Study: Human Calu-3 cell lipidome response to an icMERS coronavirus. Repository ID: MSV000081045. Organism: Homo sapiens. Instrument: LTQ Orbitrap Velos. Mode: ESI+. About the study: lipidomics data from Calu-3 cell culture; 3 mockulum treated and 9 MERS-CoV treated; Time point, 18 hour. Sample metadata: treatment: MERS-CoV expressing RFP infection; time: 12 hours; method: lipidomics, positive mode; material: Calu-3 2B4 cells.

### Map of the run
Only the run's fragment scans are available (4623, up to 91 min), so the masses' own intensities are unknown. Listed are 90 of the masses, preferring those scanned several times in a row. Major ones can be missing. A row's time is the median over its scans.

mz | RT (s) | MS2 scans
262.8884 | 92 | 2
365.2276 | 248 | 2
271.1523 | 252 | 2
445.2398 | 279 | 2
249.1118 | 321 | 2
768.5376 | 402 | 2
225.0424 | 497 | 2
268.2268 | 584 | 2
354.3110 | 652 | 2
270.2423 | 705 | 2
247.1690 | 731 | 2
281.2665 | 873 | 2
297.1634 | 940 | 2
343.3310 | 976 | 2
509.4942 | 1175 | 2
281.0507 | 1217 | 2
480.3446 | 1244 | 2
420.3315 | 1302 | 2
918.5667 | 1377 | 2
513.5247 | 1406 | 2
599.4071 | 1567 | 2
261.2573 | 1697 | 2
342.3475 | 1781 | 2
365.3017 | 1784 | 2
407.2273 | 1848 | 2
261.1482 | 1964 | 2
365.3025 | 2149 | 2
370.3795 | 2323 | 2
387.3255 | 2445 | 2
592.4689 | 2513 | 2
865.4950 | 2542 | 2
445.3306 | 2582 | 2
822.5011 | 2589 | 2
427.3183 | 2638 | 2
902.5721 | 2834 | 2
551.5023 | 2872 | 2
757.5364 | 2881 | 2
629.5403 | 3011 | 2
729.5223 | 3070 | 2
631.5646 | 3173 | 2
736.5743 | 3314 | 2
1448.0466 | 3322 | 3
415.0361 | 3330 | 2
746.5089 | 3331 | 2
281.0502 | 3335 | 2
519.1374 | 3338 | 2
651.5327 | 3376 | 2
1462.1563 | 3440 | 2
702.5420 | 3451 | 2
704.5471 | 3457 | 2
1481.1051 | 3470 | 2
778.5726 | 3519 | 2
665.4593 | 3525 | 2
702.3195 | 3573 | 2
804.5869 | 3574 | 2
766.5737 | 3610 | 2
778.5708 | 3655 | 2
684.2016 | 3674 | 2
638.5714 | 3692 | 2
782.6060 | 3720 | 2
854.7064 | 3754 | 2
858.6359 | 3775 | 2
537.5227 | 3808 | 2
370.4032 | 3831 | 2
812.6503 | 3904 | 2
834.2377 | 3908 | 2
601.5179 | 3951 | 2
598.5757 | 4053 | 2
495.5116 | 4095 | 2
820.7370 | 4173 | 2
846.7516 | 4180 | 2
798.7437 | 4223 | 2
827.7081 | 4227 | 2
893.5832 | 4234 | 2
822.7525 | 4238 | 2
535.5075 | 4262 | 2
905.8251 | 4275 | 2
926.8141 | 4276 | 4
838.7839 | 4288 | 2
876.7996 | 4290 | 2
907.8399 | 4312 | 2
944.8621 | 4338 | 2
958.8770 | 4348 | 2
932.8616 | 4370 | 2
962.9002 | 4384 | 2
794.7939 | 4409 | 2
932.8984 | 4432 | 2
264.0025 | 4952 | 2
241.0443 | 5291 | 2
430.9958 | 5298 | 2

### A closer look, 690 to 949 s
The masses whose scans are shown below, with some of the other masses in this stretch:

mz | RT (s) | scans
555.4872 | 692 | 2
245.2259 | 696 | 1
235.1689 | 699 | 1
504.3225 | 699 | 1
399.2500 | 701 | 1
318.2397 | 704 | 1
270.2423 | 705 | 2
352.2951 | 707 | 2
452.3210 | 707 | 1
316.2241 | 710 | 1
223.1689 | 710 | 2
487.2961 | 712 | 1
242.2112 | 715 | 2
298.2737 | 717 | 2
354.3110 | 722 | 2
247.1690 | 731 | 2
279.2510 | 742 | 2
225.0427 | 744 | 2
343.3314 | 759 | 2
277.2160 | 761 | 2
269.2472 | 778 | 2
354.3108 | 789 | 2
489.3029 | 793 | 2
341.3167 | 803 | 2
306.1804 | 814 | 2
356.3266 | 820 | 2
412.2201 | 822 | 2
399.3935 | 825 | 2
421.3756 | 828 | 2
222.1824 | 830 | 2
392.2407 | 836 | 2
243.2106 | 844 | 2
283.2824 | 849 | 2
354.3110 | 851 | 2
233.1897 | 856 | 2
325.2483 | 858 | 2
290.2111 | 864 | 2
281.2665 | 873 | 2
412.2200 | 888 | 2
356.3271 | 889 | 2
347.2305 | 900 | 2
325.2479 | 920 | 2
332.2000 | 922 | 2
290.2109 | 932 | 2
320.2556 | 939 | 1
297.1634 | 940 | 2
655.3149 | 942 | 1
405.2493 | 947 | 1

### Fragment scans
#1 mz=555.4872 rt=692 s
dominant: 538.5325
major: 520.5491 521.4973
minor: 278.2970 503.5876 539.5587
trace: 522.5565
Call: Best ion formula, uncertain: C36H63N2O2+. A better scan would help confirm this. Some main peaks are unassigned, so the spectrum may be mixed.

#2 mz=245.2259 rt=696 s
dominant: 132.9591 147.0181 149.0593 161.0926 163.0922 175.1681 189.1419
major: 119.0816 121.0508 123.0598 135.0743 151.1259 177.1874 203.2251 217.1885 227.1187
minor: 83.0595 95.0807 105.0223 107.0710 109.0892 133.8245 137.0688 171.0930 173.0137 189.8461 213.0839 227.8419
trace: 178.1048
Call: The ion is C18H29+. A better scan would help confirm this. Some main peaks are unassigned, so the spectrum may be mixed.

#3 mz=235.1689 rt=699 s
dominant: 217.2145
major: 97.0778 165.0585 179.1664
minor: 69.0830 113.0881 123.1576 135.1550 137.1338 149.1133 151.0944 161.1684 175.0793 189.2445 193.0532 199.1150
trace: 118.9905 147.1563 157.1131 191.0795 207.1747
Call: The ion is C15H23O2+. A better scan would help confirm this. Some main peaks are unassigned, so the spectrum may be mixed.

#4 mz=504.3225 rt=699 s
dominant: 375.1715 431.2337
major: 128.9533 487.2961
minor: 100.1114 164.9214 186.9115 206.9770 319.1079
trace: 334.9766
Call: Fragments: 487.2961 C29H44O4P+, 431.2337 C25H36O4P+, 375.1715 C21H28O4P+, 319.1079 C17H20O4P+. Best ion formula, uncertain: C29H47NO4P+. Confidence 0.59.
Chance of each structure for C29H43O4P [M+NH4]+: CC(C)(C)c1cc2c(c(C(C)(C)C)c1)OP(=O)(O)Oc1c(cc(C(C)(C)C)cc1C(C)(C)C)C2 (47%); other (53%)

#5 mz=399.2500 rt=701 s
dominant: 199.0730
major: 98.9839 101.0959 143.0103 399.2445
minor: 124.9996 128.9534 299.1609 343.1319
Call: Assigned ions: 199.0730 C6H16O5P+, 143.0103 C2H8O5P+. [M+H]+ of C18H39O7P, probably Tri(butoxyethyl)phosphate, CCCCOCCOP(=O)(OCCOCCCC)OCCOCCCC. Confidence 0.89. Class: Organic phosphoric acids and derivatives.
Chance of each structure for C18H39O7P [M+H]+: Tri(butoxyethyl)phosphate, CCCCOCCOP(=O)(OCCOCCCC)OCCOCCCC (89%); other (11%)

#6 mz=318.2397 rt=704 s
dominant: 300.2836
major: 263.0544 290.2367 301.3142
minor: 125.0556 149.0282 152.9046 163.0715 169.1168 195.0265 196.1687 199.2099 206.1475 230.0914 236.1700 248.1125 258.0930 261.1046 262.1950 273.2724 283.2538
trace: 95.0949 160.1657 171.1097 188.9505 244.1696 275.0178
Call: Best ion formula, uncertain: C18H33NNaO2+. Another ion of the same compound would help confirm this.

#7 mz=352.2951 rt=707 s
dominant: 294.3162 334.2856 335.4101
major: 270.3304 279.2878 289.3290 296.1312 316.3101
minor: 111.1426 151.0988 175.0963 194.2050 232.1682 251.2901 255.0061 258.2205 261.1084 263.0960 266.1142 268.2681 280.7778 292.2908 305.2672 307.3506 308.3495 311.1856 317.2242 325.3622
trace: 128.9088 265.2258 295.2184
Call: Fragment formulas: 334.2856 C20H36N3O+, 258.2205 C18H28N+. Ion C20H38N3O2+, likely [M+H]+ of C20H37N3O2; structure open. Some main peaks are unassigned, so the spectrum may be mixed.

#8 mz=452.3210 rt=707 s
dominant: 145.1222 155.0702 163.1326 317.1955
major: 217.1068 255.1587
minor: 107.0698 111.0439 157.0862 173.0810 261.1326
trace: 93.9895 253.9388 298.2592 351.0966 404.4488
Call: Fragments: 163.1326 C8H19O3+, 155.0702 C8H11O3+, 145.1222 C8H17O2+. [M+NH4]+ of C22H42O8, probably Bis[2-(2-butoxyethoxy)ethyl] hexandioate, CCCCOCCOCCOC(=O)CCCCC(=O)OCCOCCOCCCC. Confidence 0.72.
Chance of each structure for C22H42O8 [M+NH4]+: Bis[2-(2-butoxyethoxy)ethyl] hexandioate, CCCCOCCOCCOC(=O)CCCCC(=O)OCCOCCOCCCC (72%); bis[2-[2-(2-methylpropoxy)ethoxy]ethyl] hexanedioate, CC(C)COCCOCCOC(=O)CCCCC(=O)OCCOCCOCC(C)C (7%); bis[2-(2-butoxyethoxy)ethyl] 3-methylpentanedioate, CCCCOCCOCCOC(=O)CC(C)CC(=O)OCCOCCOCCCC (3%); other (18%)

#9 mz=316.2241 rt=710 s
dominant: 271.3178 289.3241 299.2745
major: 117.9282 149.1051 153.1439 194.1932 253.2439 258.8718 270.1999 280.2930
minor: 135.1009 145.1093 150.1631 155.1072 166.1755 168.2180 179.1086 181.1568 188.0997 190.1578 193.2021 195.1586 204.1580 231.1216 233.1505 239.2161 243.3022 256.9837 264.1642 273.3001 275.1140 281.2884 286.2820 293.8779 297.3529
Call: Best ion formula, uncertain: C18H31NNaO2+. Another ion of the same compound would help confirm this. Some main peaks are unassigned, so the spectrum may be mixed.

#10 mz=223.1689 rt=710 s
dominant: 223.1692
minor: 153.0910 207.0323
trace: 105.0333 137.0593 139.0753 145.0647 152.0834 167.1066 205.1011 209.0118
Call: Reads as siloxane background ion. Confidence 0.95.

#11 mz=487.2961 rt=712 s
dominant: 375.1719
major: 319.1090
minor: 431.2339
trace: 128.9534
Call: Peaks explained: 431.2339 C25H36O4P+, 375.1719 C21H28O4P+, 319.1090 C17H20O4P+. Tentatively CC(C)(C)c1cc2c(c(C(C)(C)C)c1)OP(=O)(O)Oc1c(cc(C(C)(C)C)cc1C(C)(C)C)C2 (C29H43O4P, [M+H]+). Confidence 0.53. Class: Organic phosphoric acids and derivatives.
Chance of each structure for C29H43O4P [M+H]+: CC(C)(C)c1cc2c(c(C(C)(C)C)c1)OP(=O)(O)Oc1c(cc(C(C)(C)C)cc1C(C)(C)C)C2 (53%); CC(C)(C)c1ccc2c(C(C)(C)C)c1Cc1c(C(C)(C)C)ccc(c1C(C)(C)C)OP(=O)(O)O2 (4%); COP1(=O)Oc2c(cc(C(C)(C)C)cc2C(C)(C)C)-c2cc(C(C)(C)C)cc(C(C)(C)C)c2O1 (4%); CC(C)(C)c1cc2c(c(C(C)(C)C)c1)Cc1c(cc(C(C)(C)C)cc1C(C)(C)C)OP(=O)(O)O2 (4%); other (35%)

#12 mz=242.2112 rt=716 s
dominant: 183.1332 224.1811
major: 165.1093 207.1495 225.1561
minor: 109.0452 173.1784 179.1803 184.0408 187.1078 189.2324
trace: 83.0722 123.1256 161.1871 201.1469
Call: Best ion formula, uncertain: C14H28NO2+. Some main peaks are unassigned, so the spectrum may be mixed.

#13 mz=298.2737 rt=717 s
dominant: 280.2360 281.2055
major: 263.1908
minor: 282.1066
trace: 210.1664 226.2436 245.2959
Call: Best ion formula, uncertain: C18H36NO2+. A better scan would help confirm this. Some main peaks are unassigned, so the spectrum may be mixed.

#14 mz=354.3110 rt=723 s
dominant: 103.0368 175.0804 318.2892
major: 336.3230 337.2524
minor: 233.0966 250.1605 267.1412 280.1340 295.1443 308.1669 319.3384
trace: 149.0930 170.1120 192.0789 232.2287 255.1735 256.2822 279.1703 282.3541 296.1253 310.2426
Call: Reads as siloxane background ion. A better scan would help confirm this. Confidence 0.93.

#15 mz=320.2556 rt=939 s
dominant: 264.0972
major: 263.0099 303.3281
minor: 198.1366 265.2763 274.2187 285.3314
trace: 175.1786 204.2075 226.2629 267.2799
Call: Best ion formula, uncertain: C18H35NNaO2+. Another ion of the same compound would help confirm this. Some main peaks are unassigned, so the spectrum may be mixed.

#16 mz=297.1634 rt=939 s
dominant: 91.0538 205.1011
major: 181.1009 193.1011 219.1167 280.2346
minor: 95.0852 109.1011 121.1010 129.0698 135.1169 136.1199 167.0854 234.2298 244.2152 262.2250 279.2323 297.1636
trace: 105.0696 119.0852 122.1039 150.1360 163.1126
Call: Best ion formula, uncertain: C23H21+. A better scan would help confirm this. Confidence 0.87.

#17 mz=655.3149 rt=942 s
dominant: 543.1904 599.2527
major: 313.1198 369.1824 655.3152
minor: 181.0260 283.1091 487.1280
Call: Formula candidates: C40H44N2NaO5+, score 0.20. Losses from the precursor: C4H8 to 599.2527.

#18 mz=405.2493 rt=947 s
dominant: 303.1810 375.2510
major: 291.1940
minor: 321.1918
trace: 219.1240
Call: Formula candidates: C21H33N4O4+, score 0.17.

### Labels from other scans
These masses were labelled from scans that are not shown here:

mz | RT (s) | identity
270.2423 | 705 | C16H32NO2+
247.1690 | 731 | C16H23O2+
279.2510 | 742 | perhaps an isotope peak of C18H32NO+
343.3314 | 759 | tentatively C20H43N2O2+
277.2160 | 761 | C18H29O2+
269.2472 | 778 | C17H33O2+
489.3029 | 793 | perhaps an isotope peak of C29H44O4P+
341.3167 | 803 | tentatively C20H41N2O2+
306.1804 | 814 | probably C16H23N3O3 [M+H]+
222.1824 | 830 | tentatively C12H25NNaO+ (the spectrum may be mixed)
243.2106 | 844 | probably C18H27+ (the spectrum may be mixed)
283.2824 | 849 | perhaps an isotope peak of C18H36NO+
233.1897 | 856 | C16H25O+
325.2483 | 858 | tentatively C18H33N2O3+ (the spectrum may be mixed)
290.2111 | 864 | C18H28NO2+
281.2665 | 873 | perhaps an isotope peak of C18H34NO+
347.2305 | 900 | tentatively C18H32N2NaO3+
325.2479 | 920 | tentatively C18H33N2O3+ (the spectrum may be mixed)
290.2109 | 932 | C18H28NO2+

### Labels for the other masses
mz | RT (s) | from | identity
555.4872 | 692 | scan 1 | tentatively C36H63N2O2+ (the spectrum may be mixed)
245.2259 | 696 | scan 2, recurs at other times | probably C18H29+ (the spectrum may be mixed) (perhaps background, or a peak's tail)
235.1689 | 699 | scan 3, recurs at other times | probably C15H23O2+ (the spectrum may be mixed) (perhaps background, or a peak's tail)
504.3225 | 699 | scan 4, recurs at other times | tentatively C29H47NO4P+ (perhaps background, or a peak's tail)
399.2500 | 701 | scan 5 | likely Tri(butoxyethyl)phosphate, C18H39O7P [M+H]+, usually a lab contaminant
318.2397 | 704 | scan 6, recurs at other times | tentatively C18H33NNaO2+ (perhaps background, or a peak's tail)
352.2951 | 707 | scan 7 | probably C20H37N3O2 [M+H]+ (the spectrum may be mixed)
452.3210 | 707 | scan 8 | likely Bis[2-(2-butoxyethoxy)ethyl] hexandioate, C22H42O8 [M+NH4]+, usually a lab contaminant
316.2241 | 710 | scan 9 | tentatively C18H31NNaO2+ (the spectrum may be mixed)
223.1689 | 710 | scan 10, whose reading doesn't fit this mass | unlabelled
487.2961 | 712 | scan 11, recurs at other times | tentatively CC(C)(C)c1cc2c(c(C(C)(C)C)c1)OP(=O)(O)Oc1c(cc(C(C)(C)C)cc1C(C)(C)C)C2, C29H43O4P [M+H]+, usually a lab contaminant (perhaps background, or a peak's tail)
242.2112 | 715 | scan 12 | tentatively C14H28NO2+ (the spectrum may be mixed)
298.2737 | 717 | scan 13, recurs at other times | tentatively C18H36NO2+ (the spectrum may be mixed) (perhaps background, or a peak's tail)
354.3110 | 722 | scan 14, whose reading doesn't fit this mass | unlabelled
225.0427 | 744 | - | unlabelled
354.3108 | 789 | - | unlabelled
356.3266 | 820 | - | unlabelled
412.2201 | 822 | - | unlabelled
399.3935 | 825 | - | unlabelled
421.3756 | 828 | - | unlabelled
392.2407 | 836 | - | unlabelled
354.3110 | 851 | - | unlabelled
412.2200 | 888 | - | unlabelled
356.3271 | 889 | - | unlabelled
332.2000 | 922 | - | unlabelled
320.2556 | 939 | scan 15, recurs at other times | tentatively C18H35NNaO2+ (the spectrum may be mixed) (perhaps background, or a peak's tail)
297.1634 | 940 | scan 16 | tentatively C23H21+
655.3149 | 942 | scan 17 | unlabelled
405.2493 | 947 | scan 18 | unlabelled